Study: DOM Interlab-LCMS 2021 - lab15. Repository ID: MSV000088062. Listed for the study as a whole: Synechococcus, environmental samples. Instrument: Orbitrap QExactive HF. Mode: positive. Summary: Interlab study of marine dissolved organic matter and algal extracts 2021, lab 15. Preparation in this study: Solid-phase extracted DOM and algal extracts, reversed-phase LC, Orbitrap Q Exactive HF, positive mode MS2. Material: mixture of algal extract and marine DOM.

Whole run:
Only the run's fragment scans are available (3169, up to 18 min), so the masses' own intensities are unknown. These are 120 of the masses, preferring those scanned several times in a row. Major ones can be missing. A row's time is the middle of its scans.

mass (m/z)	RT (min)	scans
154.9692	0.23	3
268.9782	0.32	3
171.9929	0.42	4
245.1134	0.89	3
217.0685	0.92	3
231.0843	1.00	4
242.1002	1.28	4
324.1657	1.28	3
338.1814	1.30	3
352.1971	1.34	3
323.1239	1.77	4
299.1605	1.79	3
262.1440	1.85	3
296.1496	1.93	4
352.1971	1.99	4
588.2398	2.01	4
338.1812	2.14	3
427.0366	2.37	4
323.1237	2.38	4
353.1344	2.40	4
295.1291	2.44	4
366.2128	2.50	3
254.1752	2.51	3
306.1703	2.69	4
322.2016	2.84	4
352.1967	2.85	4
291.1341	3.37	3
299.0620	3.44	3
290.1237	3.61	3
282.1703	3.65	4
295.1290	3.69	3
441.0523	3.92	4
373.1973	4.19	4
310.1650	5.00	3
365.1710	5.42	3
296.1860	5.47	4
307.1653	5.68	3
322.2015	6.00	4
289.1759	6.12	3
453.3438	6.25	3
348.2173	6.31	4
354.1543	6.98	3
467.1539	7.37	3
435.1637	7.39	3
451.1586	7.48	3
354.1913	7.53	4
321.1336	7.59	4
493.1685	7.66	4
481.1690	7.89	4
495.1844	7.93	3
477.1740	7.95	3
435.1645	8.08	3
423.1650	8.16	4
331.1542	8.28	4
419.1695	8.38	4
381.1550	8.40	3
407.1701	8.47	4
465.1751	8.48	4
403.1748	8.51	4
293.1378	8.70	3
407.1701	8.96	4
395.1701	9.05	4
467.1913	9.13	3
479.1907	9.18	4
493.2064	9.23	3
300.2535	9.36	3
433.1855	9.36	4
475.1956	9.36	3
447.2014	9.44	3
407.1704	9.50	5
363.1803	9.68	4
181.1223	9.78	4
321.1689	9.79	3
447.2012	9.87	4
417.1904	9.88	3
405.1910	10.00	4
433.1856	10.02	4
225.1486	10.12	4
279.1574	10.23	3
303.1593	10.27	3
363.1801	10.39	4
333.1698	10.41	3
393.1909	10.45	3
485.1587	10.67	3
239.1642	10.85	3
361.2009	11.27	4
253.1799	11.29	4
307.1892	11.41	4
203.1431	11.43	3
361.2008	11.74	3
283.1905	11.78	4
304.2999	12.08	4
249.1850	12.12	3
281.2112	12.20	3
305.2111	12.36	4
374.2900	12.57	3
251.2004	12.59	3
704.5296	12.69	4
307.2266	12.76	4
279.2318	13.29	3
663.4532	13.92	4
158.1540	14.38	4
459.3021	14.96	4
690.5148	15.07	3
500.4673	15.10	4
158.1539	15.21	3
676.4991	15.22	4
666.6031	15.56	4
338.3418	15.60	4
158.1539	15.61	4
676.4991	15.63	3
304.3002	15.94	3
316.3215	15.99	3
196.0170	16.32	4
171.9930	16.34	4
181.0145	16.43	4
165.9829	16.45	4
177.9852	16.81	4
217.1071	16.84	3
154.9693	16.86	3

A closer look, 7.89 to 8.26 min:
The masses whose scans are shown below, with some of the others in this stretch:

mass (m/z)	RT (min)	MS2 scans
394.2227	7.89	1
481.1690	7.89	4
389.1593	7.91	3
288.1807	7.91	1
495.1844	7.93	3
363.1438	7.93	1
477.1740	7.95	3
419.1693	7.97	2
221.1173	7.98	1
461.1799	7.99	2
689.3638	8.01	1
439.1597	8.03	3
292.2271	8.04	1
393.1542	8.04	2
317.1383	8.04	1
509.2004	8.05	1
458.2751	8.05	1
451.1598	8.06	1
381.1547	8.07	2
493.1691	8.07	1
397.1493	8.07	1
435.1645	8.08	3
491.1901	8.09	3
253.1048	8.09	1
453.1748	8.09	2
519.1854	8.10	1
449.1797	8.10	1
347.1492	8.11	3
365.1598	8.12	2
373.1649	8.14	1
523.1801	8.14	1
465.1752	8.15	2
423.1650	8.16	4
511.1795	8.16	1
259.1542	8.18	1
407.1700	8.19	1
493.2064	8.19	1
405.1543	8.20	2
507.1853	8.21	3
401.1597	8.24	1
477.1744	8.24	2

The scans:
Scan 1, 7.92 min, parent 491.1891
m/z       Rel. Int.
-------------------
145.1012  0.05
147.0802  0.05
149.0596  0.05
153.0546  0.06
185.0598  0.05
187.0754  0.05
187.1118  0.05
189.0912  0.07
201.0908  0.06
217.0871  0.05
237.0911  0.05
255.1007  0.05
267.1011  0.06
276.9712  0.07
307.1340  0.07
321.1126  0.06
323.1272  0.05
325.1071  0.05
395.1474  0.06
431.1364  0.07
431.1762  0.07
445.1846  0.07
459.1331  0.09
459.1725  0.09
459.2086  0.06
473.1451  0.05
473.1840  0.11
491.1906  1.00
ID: Tentative composition C23H32NaO10+. (p = 0.57).
Fragment ions: 491.1906 = C23H32NaO10+ (precursor); 445.1846 = C22H30NaO8+ (loss of CH2O2); 323.1272 = C18H20NaO4+; 321.1126 = C20H17O4+; 307.1340 = C20H19O3+; 255.1007 = C14H16NaO3+; 237.0911 = C16H13O2+; 217.0871 = C13H13O3+; 201.0908 = C13H13O2+; 189.0912 = C12H13O2+; 187.1118 = C13H15O+; 187.0754 = C12H11O2+; 185.0598 = C12H9O2+; 153.0546 = C8H9O3+; 149.0596 = C9H9O2+; 147.0802 = C10H11O+; 145.1012 = C11H13+

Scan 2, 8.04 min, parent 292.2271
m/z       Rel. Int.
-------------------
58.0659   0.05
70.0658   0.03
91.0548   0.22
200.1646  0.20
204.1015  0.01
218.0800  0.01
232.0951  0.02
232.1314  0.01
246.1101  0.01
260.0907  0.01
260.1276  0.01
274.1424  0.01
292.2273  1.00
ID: Likely formula C18H30NO2 ([M]+, ion C18H30NO2+). (p = 0.90). Class: Benzene and substituted derivatives.
Fragment ions: 292.2273 = C18H30NO2+ (precursor); 200.1646 = C11H22NO2+ (loss of C7H8); 91.0548 = C7H7+; 70.0658 = C4H8N+; 58.0659 = C3H8N+
Candidates for C18H30NO2 [M]+, with the chance of each: C[N+](C)(CCCCCCCCC(=O)O)Cc1ccccc1 (in silico) (0.13); none of these (0.87)

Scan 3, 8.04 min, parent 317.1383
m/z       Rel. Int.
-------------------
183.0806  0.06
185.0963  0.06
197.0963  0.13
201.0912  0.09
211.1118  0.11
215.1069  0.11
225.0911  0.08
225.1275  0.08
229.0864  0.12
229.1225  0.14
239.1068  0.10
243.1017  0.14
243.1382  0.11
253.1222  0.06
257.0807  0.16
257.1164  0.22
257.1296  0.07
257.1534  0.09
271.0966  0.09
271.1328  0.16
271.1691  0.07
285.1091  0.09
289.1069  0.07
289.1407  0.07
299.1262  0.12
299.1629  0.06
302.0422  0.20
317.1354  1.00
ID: Neutral losses: C2H4 to 289.1069, CH2O2 to 271.1328, C2H6O to 271.0966, C2H2O3 to 243.1382.

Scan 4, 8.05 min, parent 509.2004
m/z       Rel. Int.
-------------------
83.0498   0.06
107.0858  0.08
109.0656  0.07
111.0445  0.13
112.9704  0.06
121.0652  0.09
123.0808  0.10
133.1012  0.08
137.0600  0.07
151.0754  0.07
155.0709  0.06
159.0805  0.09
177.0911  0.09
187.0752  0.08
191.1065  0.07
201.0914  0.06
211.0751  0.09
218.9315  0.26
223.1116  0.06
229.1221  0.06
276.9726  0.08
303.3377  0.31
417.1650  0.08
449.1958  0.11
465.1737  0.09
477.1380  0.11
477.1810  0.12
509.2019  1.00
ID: Tentative composition C25H33O11+. This scan alone may not settle the call. (p = 0.73).
Fragment ions: 509.2019 = C25H33O11+ (precursor); 229.1221 = C15H17O2+; 223.1116 = C16H15O+; 211.0751 = C14H11O2+; 201.0914 = C13H13O2+; 191.1065 = C12H15O2+; 187.0752 = C12H11O2+; 177.0911 = C11H13O2+; 159.0805 = C11H11O+; 155.0709 = C8H11O3+; 151.0754 = C9H11O2+; 137.0600 = C8H9O2+; 133.1012 = C10H13+; 123.0808 = C8H11O+; 121.0652 = C8H9O+; 111.0445 = C6H7O2+; 109.0656 = C7H9O+; 107.0858 = C8H11+; 83.0498 = C5H7O+

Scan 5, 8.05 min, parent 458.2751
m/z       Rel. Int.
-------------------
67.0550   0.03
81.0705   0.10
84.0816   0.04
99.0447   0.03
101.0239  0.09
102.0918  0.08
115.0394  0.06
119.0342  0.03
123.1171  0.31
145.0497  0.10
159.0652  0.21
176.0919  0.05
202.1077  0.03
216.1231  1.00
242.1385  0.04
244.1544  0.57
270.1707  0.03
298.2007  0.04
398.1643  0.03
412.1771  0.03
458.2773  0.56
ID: Tentatively CCCOC(=O)CCC(=O)OC1CC(C)(C)N(CCOC(=O)CCC(=O)OC)C(C)(C)C1 (C23H39NO8, [M+H]+). (p = 0.63). Class: Carboxylic acids and derivatives.
Fragment ions: 458.2773 = C23H40NO8+ (precursor); 244.1544 = C12H22NO4+; 216.1231 = C10H18NO4+; 176.0919 = C7H14NO4+; 159.0652 = C7H11O4+; 145.0497 = C6H9O4+; 123.1171 = C9H15+; 115.0394 = C5H7O3+; 102.0918 = C5H12NO+; 101.0239 = C4H5O3+; 84.0816 = C5H10N+; 81.0705 = C6H9+
Candidates for C23H39NO8 [M+H]+, with the chance of each: CCCOC(=O)CCC(=O)OC1CC(C)(C)N(CCOC(=O)CCC(=O)OC)C(C)(C)C1 (0.63); none of these (0.37)

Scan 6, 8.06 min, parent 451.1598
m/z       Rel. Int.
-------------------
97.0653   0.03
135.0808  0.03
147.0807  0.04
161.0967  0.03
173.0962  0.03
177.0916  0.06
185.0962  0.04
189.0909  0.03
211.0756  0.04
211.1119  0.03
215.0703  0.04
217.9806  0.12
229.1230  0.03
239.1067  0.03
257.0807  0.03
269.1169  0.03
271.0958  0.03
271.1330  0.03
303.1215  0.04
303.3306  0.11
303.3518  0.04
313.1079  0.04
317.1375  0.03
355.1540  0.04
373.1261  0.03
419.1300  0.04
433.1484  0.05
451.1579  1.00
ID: Low-mass fragments fit 173.0962 C12H13O+, 135.0808 C9H11O+, 97.0653 C6H9O+.

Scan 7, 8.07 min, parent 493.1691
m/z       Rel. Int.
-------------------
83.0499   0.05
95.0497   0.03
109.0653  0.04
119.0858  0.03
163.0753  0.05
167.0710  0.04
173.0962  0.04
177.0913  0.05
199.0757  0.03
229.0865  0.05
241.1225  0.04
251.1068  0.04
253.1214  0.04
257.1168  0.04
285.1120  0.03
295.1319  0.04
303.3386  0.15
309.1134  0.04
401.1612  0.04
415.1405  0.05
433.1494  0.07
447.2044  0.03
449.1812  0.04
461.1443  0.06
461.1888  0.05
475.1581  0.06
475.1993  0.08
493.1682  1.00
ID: Neutral losses: CH4O to 461.1443, CO2 to 449.1812, C2H4O2 to 433.1494. Low-mass fragments fit 173.0962 C12H13O+, 167.0710 C9H11O3+, 119.0858 C9H11+, 109.0653 C7H9O+, 95.0497 C6H7O+.

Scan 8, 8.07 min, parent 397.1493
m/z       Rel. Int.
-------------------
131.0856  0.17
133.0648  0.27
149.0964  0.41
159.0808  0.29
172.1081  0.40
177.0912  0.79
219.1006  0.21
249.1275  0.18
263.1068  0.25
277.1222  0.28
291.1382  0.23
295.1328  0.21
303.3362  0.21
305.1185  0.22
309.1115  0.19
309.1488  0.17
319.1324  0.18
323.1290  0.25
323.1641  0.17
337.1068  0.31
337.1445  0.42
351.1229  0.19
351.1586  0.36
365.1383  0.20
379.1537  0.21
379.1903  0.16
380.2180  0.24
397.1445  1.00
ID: Tentative composition C19H25O9+. The call may need more than this one scan.

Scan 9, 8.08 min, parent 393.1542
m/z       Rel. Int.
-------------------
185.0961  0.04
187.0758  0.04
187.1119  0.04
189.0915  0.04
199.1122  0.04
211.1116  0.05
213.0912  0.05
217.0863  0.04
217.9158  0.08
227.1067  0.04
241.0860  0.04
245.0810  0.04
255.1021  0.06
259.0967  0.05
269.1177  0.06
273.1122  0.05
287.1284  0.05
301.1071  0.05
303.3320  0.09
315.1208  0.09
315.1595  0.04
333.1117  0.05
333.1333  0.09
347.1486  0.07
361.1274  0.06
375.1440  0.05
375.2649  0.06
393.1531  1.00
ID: Tentative composition C20H25O8+. (p = 0.87).
Fragment ions: 393.1531 = C20H25O8+ (precursor); 375.1440 = C20H23O7+ (loss of H2O); 333.1333 = C18H21O6+ (loss of C2H4O2); 315.1595 = C19H23O4+ (loss of CH2O4); 301.1071 = C17H17O5+ (loss of C3H8O3); 287.1284 = C17H19O4+; 273.1122 = C16H17O4+; 269.1177 = C17H17O3+; 259.0967 = C15H15O4+; 255.1021 = C16H15O3+; 245.0810 = C14H13O4+; 241.0860 = C15H13O3+; 227.1067 = C15H15O2+; 217.0863 = C13H13O3+; 213.0912 = C14H13O2+; 211.1116 = C15H15O+; 199.1122 = C14H15O+; 189.0915 = C12H13O2+; 187.1119 = C13H15O+; 187.0758 = C12H11O2+; 185.0961 = C13H13O+

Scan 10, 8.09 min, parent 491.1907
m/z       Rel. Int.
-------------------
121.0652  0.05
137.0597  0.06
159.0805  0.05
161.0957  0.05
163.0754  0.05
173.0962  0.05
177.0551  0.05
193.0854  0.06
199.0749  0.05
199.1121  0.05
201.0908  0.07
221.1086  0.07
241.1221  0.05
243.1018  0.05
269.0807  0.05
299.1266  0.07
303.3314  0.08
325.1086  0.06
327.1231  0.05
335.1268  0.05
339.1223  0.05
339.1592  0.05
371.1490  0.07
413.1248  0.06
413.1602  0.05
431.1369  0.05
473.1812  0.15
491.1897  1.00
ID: Tentative composition C25H31O10+. (p = 0.80).
Fragment ions: 491.1897 = C25H31O10+ (precursor); 473.1812 = C25H29O9+ (loss of H2O); 413.1602 = C23H25O7+ (loss of C2H6O3); 413.1248 = C22H21O8+; 371.1490 = C21H23O6+; 339.1592 = C21H23O4+; 327.1231 = C19H19O5+; 325.1086 = C19H17O5+; 269.0807 = C16H13O4+; 243.1018 = C15H15O3+; 241.1221 = C16H17O2+; 201.0908 = C13H13O2+; 199.1121 = C14H15O+; 199.0749 = C13H11O2+; 177.0551 = C10H9O3+; 173.0962 = C12H13O+; 163.0754 = C10H11O2+; 161.0957 = C11H13O+; 159.0805 = C11H11O+; 137.0597 = C8H9O2+; 121.0652 = C8H9O+

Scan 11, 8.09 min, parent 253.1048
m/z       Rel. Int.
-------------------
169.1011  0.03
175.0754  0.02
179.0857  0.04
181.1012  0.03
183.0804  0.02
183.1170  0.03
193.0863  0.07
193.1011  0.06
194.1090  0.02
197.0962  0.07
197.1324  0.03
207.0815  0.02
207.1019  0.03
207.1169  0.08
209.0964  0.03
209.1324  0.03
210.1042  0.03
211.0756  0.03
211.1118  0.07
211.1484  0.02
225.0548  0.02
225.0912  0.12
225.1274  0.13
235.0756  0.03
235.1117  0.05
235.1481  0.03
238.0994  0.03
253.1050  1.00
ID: Probably not a sample metabolite as such: calcium adduct ion, CaC11H21N2S+. (p = 0.59)

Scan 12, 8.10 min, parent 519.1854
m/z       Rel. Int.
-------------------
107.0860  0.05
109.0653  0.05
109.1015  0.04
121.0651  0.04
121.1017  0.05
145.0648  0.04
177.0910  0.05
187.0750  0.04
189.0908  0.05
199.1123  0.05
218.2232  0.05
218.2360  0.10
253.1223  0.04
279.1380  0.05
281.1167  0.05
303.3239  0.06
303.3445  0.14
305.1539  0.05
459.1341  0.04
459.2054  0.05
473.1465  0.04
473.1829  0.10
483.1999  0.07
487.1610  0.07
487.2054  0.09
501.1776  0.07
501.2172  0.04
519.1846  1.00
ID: Tentative composition C26H31O11+. (p = 0.54).
Fragment ions: 519.1846 = C26H31O11+ (precursor); 501.1776 = C26H29O10+ (loss of H2O); 487.1610 = C25H27O10+ (loss of CH4O); 473.1829 = C25H29O9+ (loss of CH2O2); 473.1465 = C24H25O10+ (loss of C2H6O); 305.1539 = C21H21O2+; 279.1380 = C19H19O2+; 253.1223 = C17H17O2+; 199.1123 = C14H15O+; 189.0908 = C12H13O2+; 187.0750 = C12H11O2+; 177.0910 = C11H13O2+; 145.0648 = C10H9O+; 121.1017 = C9H13+; 121.0651 = C8H9O+; 109.1015 = C8H13+; 109.0653 = C7H9O+; 107.0860 = C8H11+

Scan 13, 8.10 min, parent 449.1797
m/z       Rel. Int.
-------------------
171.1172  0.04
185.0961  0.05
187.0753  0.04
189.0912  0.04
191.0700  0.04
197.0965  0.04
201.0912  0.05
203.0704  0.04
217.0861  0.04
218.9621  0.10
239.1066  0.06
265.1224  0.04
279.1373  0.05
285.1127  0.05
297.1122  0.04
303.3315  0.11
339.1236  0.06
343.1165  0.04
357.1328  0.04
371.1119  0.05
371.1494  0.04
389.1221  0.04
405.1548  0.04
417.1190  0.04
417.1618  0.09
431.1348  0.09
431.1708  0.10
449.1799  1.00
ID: Tentative composition C23H29O9+. This scan alone may not settle the call. (p = 0.82).
Fragment ions: 449.1799 = C23H29O9+ (precursor); 431.1708 = C23H27O8+ (loss of H2O); 405.1548 = C21H25O8+ (loss of C2H4O); 371.1494 = C21H23O6+ (loss of C2H6O3); 339.1236 = C20H19O5+; 297.1122 = C18H17O4+; 285.1127 = C17H17O4+; 265.1224 = C18H17O2+; 239.1066 = C16H15O2+; 217.0861 = C13H13O3+; 203.0704 = C12H11O3+; 201.0912 = C13H13O2+; 197.0965 = C14H13O+; 191.0700 = C11H11O3+; 189.0912 = C12H13O2+; 187.0753 = C12H11O2+; 185.0961 = C13H13O+; 171.1172 = C13H15+

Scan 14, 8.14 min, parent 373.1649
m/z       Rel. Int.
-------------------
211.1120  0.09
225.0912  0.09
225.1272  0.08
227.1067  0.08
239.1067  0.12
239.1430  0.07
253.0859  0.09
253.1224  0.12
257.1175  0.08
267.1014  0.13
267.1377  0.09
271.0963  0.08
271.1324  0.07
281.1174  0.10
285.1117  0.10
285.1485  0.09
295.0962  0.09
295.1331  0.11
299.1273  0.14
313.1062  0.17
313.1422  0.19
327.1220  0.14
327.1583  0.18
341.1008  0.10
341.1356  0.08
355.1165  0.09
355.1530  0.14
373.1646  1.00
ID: Tentative composition C21H25O6+. (p = 0.88).
Fragment ions: 373.1646 = C21H25O6+ (precursor); 295.1331 = C19H19O3+ (loss of C2H6O3); 285.1485 = C18H21O3+ (loss of C3H4O3); 281.1174 = C18H17O3+ (loss of C3H8O3); 271.0963 = C16H15O4+; 267.1377 = C18H19O2+; 267.1014 = C17H15O3+; 257.1175 = C16H17O3+; 253.1224 = C17H17O2+; 253.0859 = C16H13O3+; 239.1430 = C17H19O+; 239.1067 = C16H15O2+; 227.1067 = C15H15O2+; 225.1272 = C16H17O+; 225.0912 = C15H13O2+; 211.1120 = C15H15O+

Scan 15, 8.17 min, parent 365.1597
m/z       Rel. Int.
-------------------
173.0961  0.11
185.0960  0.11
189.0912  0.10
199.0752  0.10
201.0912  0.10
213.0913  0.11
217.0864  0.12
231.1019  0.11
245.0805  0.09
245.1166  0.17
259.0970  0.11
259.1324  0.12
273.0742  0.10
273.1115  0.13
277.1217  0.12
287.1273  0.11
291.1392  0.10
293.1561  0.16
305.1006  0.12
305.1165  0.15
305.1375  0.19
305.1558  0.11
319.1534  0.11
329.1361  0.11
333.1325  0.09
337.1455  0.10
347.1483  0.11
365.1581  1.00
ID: Likely formula C19H24O7 ([M+H]+, ion C19H25O7+).

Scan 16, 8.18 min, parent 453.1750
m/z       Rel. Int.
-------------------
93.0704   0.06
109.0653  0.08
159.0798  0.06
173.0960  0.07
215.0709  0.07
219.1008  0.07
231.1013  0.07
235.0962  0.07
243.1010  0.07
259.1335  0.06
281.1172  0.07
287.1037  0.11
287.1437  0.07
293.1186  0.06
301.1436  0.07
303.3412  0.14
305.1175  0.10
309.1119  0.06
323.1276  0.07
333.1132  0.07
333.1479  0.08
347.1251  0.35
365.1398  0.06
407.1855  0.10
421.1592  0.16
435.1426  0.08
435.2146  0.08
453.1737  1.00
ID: Low-mass fragments fit 173.0960 C12H13O+, 109.0653 C7H9O+, 93.0704 C7H9+.

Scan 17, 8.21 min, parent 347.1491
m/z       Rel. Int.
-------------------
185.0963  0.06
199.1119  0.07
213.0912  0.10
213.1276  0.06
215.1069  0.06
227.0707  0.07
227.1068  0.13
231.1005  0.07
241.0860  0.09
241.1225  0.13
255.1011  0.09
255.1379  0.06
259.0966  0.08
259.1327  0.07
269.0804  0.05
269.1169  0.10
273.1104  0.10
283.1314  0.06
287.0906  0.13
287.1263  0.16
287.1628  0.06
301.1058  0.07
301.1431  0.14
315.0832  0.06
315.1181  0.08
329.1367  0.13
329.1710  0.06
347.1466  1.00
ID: Neutral losses: C5H8O4 to 215.1069, C6H10O5 to 185.0963.

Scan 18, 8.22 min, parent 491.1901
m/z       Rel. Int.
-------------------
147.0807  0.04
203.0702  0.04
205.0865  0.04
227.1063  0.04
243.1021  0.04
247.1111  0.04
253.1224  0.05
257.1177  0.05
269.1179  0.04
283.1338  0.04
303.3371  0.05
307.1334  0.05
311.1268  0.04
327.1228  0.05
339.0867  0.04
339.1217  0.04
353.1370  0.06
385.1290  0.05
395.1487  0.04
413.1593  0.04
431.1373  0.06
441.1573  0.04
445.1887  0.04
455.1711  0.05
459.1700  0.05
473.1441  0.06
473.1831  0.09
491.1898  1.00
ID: Tentative composition C25H31O10+. This scan alone may not settle the call. (p = 0.75).
Fragment ions: 491.1898 = C25H31O10+ (precursor); 473.1831 = C25H29O9+ (loss of H2O); 455.1711 = C25H27O8+ (loss of 2 H2O); 385.1290 = C21H21O7+; 327.1228 = C19H19O5+; 307.1334 = C20H19O3+; 283.1338 = C18H19O3+; 269.1179 = C17H17O3+; 257.1177 = C16H17O3+; 253.1224 = C17H17O2+; 243.1021 = C15H15O3+; 227.1063 = C15H15O2+; 205.0865 = C12H13O3+; 203.0702 = C12H11O3+; 147.0807 = C10H11O+

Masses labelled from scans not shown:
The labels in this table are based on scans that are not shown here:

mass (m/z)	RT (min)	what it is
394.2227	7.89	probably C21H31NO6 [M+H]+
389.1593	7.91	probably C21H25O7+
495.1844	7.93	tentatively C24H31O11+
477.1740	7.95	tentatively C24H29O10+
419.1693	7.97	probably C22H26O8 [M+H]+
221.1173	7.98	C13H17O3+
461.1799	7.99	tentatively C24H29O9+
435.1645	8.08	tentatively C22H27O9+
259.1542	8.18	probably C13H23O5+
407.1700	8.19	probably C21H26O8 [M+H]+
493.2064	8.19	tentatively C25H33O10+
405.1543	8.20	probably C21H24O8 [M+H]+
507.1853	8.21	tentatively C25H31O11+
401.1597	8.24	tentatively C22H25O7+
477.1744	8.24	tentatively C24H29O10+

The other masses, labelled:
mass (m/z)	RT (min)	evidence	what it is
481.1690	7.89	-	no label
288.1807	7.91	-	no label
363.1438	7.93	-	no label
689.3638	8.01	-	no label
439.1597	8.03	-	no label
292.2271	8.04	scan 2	probably C18H30NO2 [M]+
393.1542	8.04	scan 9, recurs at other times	tentatively C20H25O8+ (perhaps background, or a peak's tail)
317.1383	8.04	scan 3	no label
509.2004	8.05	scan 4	tentatively C25H33O11+
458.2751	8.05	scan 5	tentatively CCCOC(=O)CCC(=O)OC1CC(C)(C)N(CCOC(=O)CCC(=O)OC)C(C)(C)C1, C23H39NO8 [M+H]+, usually a lab contaminant
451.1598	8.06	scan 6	no label
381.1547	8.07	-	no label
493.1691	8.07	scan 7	no label
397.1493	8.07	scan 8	tentatively C19H25O9+
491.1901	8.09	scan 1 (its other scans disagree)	tentatively C23H32NaO10+
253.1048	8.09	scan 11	probably a calcium adduct ion
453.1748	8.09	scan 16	no label
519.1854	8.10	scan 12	tentatively C26H31O11+
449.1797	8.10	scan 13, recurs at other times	tentatively C23H29O9+ (perhaps background, or a peak's tail)
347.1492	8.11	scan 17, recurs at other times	no label (perhaps background, or a peak's tail)
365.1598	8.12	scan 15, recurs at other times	probably C19H24O7 [M+H]+ (perhaps background, or a peak's tail)
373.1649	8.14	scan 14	tentatively C21H25O6+
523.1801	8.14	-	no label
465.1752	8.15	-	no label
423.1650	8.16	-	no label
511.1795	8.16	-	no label